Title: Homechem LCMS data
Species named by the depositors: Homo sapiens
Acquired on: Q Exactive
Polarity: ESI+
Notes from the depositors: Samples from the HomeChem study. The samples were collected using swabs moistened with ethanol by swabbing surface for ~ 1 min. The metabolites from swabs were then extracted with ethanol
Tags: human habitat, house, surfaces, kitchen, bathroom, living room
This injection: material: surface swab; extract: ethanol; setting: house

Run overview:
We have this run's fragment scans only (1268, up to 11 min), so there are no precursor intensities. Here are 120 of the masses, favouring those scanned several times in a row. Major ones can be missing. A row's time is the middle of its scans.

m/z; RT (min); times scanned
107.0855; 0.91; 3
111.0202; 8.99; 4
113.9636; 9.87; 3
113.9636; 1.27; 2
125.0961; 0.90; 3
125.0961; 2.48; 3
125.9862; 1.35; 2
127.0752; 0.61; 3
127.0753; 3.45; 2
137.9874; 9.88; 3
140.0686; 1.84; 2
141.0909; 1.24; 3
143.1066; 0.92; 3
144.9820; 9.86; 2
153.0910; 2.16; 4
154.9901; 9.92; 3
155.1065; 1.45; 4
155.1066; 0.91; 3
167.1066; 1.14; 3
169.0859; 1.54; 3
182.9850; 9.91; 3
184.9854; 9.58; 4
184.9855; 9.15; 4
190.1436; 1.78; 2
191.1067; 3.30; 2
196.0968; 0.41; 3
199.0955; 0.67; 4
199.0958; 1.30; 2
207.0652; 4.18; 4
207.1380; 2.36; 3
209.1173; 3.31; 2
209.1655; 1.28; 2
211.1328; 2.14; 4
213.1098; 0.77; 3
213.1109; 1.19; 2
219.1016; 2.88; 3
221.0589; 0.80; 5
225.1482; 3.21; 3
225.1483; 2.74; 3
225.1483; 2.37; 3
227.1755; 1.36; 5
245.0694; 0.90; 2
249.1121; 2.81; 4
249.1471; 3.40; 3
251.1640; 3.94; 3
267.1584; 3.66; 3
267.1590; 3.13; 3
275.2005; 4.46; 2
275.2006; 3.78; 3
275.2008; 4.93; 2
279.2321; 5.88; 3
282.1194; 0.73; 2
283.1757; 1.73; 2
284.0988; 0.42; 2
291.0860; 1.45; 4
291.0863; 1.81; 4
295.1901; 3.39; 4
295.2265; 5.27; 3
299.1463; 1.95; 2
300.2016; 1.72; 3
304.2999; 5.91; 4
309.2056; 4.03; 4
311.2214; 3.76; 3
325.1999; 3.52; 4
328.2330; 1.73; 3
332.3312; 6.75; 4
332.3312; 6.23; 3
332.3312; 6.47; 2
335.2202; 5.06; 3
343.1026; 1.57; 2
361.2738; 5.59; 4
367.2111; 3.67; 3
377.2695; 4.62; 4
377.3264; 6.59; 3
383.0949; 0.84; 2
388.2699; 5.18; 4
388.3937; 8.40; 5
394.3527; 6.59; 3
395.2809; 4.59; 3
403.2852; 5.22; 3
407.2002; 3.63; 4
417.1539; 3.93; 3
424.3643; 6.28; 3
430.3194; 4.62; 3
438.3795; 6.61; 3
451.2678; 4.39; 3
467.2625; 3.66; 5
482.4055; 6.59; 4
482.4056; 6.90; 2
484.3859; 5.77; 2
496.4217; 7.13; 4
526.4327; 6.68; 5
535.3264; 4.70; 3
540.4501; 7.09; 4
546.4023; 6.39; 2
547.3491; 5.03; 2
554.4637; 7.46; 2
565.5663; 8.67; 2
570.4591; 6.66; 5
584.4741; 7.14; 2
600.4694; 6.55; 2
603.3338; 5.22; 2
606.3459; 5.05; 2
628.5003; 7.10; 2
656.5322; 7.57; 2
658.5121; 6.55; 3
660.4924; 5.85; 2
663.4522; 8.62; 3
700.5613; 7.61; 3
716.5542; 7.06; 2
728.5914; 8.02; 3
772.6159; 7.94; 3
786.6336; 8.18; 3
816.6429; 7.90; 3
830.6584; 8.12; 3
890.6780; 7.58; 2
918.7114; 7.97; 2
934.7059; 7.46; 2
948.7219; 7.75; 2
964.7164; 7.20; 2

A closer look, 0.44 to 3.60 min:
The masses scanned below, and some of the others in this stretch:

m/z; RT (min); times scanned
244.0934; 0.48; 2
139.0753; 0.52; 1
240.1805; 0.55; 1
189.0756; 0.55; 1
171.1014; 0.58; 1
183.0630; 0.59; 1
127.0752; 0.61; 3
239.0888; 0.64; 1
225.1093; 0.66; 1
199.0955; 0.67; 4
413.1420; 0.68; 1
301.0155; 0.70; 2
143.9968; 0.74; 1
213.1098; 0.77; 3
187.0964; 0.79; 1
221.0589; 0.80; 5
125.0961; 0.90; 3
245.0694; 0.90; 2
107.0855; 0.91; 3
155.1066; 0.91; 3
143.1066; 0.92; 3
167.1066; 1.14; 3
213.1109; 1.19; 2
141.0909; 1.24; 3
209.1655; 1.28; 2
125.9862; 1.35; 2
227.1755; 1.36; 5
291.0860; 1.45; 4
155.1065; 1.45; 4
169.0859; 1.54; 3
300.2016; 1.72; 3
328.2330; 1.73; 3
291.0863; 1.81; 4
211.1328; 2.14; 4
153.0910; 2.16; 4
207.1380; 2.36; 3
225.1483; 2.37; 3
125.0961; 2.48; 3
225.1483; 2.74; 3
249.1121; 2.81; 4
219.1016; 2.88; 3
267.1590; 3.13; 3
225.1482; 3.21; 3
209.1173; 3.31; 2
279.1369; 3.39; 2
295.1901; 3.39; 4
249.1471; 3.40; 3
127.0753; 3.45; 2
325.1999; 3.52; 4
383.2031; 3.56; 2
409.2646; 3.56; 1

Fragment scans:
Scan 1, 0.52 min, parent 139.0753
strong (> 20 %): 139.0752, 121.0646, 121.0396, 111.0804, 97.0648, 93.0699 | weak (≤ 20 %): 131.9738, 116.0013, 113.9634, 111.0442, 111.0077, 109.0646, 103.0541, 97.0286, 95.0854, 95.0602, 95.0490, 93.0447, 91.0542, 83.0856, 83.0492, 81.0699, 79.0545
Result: The ion is C8H11O2+. (p = 1.00).
Fragment ions:
139.0752 C8H11O2+ (precursor)
121.0646 C8H9O+ (H2O lost)
111.0804 C7H11O+ (CO lost)
111.0442 C6H7O2+ (C2H4 lost)
109.0646 C7H9O+ (CH2O lost)
97.0648 C6H9O+ (C2H2O lost)
95.0854 C7H11+ (CO2 lost)
95.0490 C6H7O+ (C2H4O lost)
93.0699 C7H9+ (CH2O2 lost)
91.0542 C7H7+ (CH4O2 lost)
83.0856 C6H11+ (C2O2 lost)
83.0492 C5H7O+ (C3H4O lost)
79.0545 C6H7+ (C2H4O2 lost)

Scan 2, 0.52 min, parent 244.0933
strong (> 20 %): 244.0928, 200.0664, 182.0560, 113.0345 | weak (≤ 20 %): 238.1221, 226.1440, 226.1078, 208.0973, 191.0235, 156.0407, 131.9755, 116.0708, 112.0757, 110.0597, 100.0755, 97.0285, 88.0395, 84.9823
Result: Best ion formula, uncertain: C9H14N3O5+. This scan alone may not settle the call. (p = 0.74).
Fragment ions:
244.0928 C9H14N3O5+ (precursor)
200.0664 C7H10N3O4+ (C2H4O lost)
182.0560 C7H8N3O3+ (C2H6O2 lost)
156.0407 C5H6N3O3+ (C4H8O2 lost)
116.0708 C5H10NO2+
113.0345 C4H5N2O2+
112.0757 C6H10NO+
110.0597 C6H8NO+
100.0755 C5H10NO+
97.0285 C5H5O2+
88.0395 C3H6NO2+

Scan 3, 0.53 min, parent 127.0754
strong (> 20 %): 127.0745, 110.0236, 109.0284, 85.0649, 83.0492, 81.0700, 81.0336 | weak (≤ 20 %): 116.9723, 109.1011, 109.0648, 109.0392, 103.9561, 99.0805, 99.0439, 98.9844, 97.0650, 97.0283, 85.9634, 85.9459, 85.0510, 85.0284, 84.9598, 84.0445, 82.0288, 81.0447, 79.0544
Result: Ion C7H11O2+, likely [M+H]+ of C7H10O2; structure open. (p = 0.74).
Fragment ions:
127.0745 C7H11O2+ (precursor)
109.0648 C7H9O+ (H2O lost)
99.0805 C6H11O+ (CO lost)
99.0439 C5H7O2+ (C2H4 lost)
85.0649 C5H9O+ (C2H2O lost)
85.0284 C4H5O2+ (C3H6 lost)
83.0492 C5H7O+ (C2H4O lost)
81.0700 C6H9+ (CH2O2 lost)
81.0336 C5H5O+ (C2H6O lost)
79.0544 C6H7+ (CH4O2 lost)
Structure candidates for C7H10O2 [M+H]+, most likely first:
2-oxohept-3-enal, CCCC=CC(=O)C=O, p=0.08
5-propylfuran-3-one, CCCC1=CC(=O)CO1, p=0.06
2-propylbut-2-enedial, CCCC(C=O)=CC=O, p=0.04
4-oxohept-2-enal, CCCC(=O)C=CC=O, p=0.04
something else, p=0.78

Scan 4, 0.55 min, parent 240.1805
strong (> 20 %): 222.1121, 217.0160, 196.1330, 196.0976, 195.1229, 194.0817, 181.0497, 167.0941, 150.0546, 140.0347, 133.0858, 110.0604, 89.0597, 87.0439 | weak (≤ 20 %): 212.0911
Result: Best ion formula, uncertain: C10H26NO5+.

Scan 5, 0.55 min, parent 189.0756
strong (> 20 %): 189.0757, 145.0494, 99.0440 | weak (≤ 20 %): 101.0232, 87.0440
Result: Best ion formula, uncertain: C8H13O5+. (p = 0.76).
Fragment ions:
189.0757 C8H13O5+ (precursor)
145.0494 C6H9O4+ (C2H4O lost)
99.0440 C5H7O2+ (C3H6O3 lost)

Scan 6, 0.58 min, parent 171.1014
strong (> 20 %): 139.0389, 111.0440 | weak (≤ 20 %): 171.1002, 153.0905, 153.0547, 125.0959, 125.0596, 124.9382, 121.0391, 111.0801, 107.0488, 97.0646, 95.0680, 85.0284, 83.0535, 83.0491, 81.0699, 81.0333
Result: Ion C9H15O3+, likely [M+H]+ of C9H14O3; structure open. Some main peaks are unassigned, so the spectrum may be mixed.

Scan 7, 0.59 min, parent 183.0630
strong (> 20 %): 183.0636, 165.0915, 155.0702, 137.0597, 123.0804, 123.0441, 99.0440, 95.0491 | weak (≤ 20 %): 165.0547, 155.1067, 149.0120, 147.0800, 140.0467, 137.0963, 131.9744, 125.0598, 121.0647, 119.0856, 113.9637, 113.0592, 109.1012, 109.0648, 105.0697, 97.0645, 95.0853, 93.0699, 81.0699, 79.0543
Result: Best ion formula, uncertain: C7H12NaO4+. Another ion of the same compound would help confirm this. (p = 0.70).
Fragment ions:
183.0636 C7H12NaO4+ (precursor)
125.0598 C7H9O2+
123.0441 C7H7O2+
113.0592 C6H9O2+ (CH3NaO2 lost)
109.0648 C7H9O+
99.0440 C5H7O2+ (C2H5NaO2 lost)
97.0645 C6H9O+ (CH3NaO3 lost)
95.0491 C6H7O+
81.0699 C6H9+
79.0543 C6H7+

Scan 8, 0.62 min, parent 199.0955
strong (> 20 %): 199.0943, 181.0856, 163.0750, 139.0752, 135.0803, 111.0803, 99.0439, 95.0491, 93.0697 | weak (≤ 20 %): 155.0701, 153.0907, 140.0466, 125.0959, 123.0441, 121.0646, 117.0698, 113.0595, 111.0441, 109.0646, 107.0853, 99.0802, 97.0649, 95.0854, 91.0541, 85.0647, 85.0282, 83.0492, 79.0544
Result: Losses from the precursor: H2O to 181.0856, 2 H2O to 163.0750, C2H4O2 to 139.0752, CH2O2 + H2O to 135.0803. Small ions: 155.0701 C8H11O3+, 139.0752 C8H11O2+, 135.0803 C9H11O+, 125.0959 C8H13O+, 123.0441 C7H7O2+, 121.0646 C8H9O+, 113.0595 C6H9O2+, 111.0803 C7H11O+, 109.0646 C7H9O+, 107.0853 C8H11+, 99.0439 C5H7O2+, 97.0649 C6H9O+, 95.0491 C6H7O+, 93.0697 C7H9+, 85.0647 C5H9O+, 83.0492 C5H7O+, 79.0544 C6H7+.

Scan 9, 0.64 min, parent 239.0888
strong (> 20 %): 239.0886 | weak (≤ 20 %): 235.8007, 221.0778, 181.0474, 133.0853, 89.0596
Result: Best ion formula, uncertain: C10H16NaO5+. (p = 0.52).
Fragment ions:
239.0886 C10H16NaO5+ (precursor)
221.0778 C10H14NaO4+ (H2O lost)
181.0474 C7H10NaO4+ (C3H6O lost)
133.0853 C6H13O3+
89.0596 C4H9O2+

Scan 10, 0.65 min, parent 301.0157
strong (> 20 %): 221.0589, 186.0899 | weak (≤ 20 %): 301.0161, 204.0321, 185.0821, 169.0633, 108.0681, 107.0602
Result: Losses from the precursor: SO3 to 221.0589. Formula candidates: C10H10ClN4O3S+, score 0.45.

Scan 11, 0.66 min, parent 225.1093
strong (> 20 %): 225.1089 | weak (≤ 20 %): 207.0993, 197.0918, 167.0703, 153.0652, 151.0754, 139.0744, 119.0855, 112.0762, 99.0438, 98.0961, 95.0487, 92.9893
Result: Best ion formula, uncertain: C10H18NaO4+. This scan alone may not settle the call.

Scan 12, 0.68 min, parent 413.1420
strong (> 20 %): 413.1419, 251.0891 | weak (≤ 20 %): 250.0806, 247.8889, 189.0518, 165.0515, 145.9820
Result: [M+Na]+ of C17H26O10; a weak lead is COc1cc(CC(O)CO)cc(OC)c1OC1OC(CO)C(O)C(O)C1O or something close to it. (p = 0.60).
Fragment ions:
413.1419 C17H26NaO10+ (precursor)
251.0891 C11H16NaO5+
250.0806 C11H15NaO5+•
189.0518 C9H10NaO3+
165.0515 C7H10NaO3+

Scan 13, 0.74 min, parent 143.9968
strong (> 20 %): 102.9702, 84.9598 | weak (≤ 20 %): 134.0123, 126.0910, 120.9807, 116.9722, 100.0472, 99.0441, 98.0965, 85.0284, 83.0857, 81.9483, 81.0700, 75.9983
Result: Reads as inorganic or metal-containing ion. (p = 0.80)

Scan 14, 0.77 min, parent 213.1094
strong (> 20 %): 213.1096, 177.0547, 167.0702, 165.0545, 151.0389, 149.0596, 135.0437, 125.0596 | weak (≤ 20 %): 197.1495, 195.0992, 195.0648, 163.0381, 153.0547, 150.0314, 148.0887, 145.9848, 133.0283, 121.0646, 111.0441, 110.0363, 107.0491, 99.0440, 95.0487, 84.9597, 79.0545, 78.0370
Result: Best ion formula, uncertain: C9H18NaO4+. The call may need more than this one scan. Some main peaks are unassigned, so the spectrum may be mixed.

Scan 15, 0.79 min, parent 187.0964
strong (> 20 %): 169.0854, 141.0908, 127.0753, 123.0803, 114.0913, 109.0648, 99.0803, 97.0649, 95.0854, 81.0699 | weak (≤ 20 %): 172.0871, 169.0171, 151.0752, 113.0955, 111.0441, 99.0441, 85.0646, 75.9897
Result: Ion C9H15O4+, likely [M+H]+ of C9H14O4; structure open. (p = 0.93).
Fragment ions:
169.0854 C9H13O3+ (H2O lost)
151.0752 C9H11O2+ (2 H2O lost)
141.0908 C8H13O2+ (CH2O2 lost)
127.0753 C7H11O2+ (C2H4O2 lost)
123.0803 C8H11O+ (CH2O2 + H2O lost)
113.0955 C7H13O+ (C2H2O3 lost)
111.0441 C6H7O2+ (C3H8O2 lost)
109.0648 C7H9O+ (C2H6O3 lost)
99.0803 C6H11O+ (C3H4O3 lost)
99.0441 C5H7O2+ (C4H8O2 lost)
97.0649 C6H9O+ (C3H6O3 lost)
95.0854 C7H11+ (C2H4O4 lost)
85.0646 C5H9O+
81.0699 C6H9+

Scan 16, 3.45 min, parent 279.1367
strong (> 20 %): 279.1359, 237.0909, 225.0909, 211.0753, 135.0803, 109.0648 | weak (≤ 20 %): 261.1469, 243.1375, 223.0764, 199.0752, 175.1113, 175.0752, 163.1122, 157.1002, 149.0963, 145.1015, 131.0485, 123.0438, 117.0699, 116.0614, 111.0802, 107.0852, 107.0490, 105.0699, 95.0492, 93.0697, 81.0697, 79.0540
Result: Losses from the precursor: C3H6 to 237.0909, C5H8 to 211.0753. Small ions: 163.1122 C11H15O+, 149.0963 C10H13O+, 145.1015 C11H13+, 135.0803 C9H11O+, 123.0438 C7H7O2+, 117.0699 C9H9+, 111.0802 C7H11O+, 109.0648 C7H9O+, 107.0852 C8H11+, 107.0490 C7H7O+, 105.0699 C8H9+, 95.0492 C6H7O+, 93.0697 C7H9+, 81.0697 C6H9+, 79.0540 C6H7+.

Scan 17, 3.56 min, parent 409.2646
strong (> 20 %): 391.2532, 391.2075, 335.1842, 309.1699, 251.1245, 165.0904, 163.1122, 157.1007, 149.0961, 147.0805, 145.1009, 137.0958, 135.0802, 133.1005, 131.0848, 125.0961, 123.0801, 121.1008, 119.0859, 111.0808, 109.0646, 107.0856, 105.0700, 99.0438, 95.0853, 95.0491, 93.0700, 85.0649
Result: Losses from the precursor: H2O to 391.2532. Small ions: 157.1007 C12H13+, 149.0961 C10H13O+, 145.1009 C11H13+, 137.0958 C9H13O+, 135.0802 C9H11O+, 125.0961 C8H13O+, 123.0801 C8H11O+, 121.1008 C9H13+, 119.0859 C9H11+, 111.0808 C7H11O+, 109.0646 C7H9O+, 107.0856 C8H11+, 105.0700 C8H9+, 99.0438 C5H7O2+, 95.0853 C7H11+, 95.0491 C6H7O+, 93.0700 C7H9+, 85.0649 C5H9O+.

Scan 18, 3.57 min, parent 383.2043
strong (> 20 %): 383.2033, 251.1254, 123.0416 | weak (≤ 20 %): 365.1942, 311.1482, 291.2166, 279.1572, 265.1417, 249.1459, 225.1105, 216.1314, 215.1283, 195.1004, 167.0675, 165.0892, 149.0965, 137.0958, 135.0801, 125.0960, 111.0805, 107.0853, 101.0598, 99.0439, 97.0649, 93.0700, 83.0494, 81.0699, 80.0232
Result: Best ion formula, uncertain: C18H32NaO7+. (p = 0.61).
Fragment ions:
383.2033 C18H32NaO7+ (precursor)
365.1942 C18H30NaO6+ (H2O lost)
291.2166 C15H31O5+ (C3HNaO2 lost)
279.1572 C14H24NaO4+
265.1417 C13H22NaO4+
251.1254 C12H20NaO4+
249.1459 C13H22NaO3+
225.1105 C10H18NaO4+
215.1283 C11H19O4+
167.0675 C7H12NaO3+
165.0892 C8H14NaO2+
149.0965 C10H13O+
137.0958 C9H13O+
135.0801 C9H11O+
125.0960 C8H13O+
123.0416 C5H8NaO2+
111.0805 C7H11O+
107.0853 C8H11+
101.0598 C5H9O2+
99.0439 C5H7O2+
97.0649 C6H9O+
93.0700 C7H9+
83.0494 C5H7O+
81.0699 C6H9+

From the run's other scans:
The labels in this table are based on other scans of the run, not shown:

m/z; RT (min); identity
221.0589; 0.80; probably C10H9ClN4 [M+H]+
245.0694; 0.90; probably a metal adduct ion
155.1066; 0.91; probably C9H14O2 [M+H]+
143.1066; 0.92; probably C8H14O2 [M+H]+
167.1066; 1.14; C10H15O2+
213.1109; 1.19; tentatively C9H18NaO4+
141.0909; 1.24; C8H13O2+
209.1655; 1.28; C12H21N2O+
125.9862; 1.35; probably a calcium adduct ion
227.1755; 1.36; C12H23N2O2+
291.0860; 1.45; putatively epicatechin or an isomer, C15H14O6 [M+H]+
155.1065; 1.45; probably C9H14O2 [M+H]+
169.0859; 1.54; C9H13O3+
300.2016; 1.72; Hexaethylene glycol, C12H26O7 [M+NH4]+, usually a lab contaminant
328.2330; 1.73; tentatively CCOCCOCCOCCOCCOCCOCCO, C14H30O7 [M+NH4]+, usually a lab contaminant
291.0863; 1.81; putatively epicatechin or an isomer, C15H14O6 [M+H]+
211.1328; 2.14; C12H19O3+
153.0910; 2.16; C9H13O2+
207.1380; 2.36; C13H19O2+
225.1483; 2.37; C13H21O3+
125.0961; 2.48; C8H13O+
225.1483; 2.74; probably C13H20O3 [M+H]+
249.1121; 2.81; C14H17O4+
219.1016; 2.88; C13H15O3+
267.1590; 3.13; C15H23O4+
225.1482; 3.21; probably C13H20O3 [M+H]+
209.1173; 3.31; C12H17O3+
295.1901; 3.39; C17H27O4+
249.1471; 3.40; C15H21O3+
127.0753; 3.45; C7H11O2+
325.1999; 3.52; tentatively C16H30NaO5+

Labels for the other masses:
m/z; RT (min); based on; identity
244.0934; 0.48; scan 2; tentatively C9H14N3O5+
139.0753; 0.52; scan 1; C8H11O2+
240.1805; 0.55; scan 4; tentatively C10H26NO5+
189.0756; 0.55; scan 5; tentatively C8H13O5+
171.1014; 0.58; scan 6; probably C9H14O3 [M+H]+ (the spectrum may be mixed)
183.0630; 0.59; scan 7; tentatively C7H12NaO4+
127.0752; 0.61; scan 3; probably C7H10O2 [M+H]+
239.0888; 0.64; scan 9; tentatively C10H16NaO5+
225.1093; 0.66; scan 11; tentatively C10H18NaO4+
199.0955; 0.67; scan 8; unassigned
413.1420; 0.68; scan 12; tentatively COc1cc(CC(O)CO)cc(OC)c1OC1OC(CO)C(O)C(O)C1O or an isomer, C17H26O10 [M+Na]+
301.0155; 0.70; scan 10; unassigned
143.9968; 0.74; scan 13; probably an inorganic or metal-containing ion
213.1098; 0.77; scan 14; tentatively C9H18NaO4+ (the spectrum may be mixed)
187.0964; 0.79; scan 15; probably C9H14O4 [M+H]+
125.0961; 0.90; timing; probably [M+H-H2O]+ of the molecule that gives 143.1066 (C8H14O2)
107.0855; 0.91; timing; probably [M+H-2H2O]+ of the molecule that gives 143.1066 (C8H14O2)
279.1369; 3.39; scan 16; unassigned
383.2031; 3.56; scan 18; tentatively C18H32NaO7+
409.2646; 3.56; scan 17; unassigned

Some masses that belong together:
- At 0.92 min, 3 masses probably come from one molecule, C8H14O2: 143.1066 [M+H]+, 125.0961 [M+H-H2O]+ and 107.0855 [M+H-2H2O]+.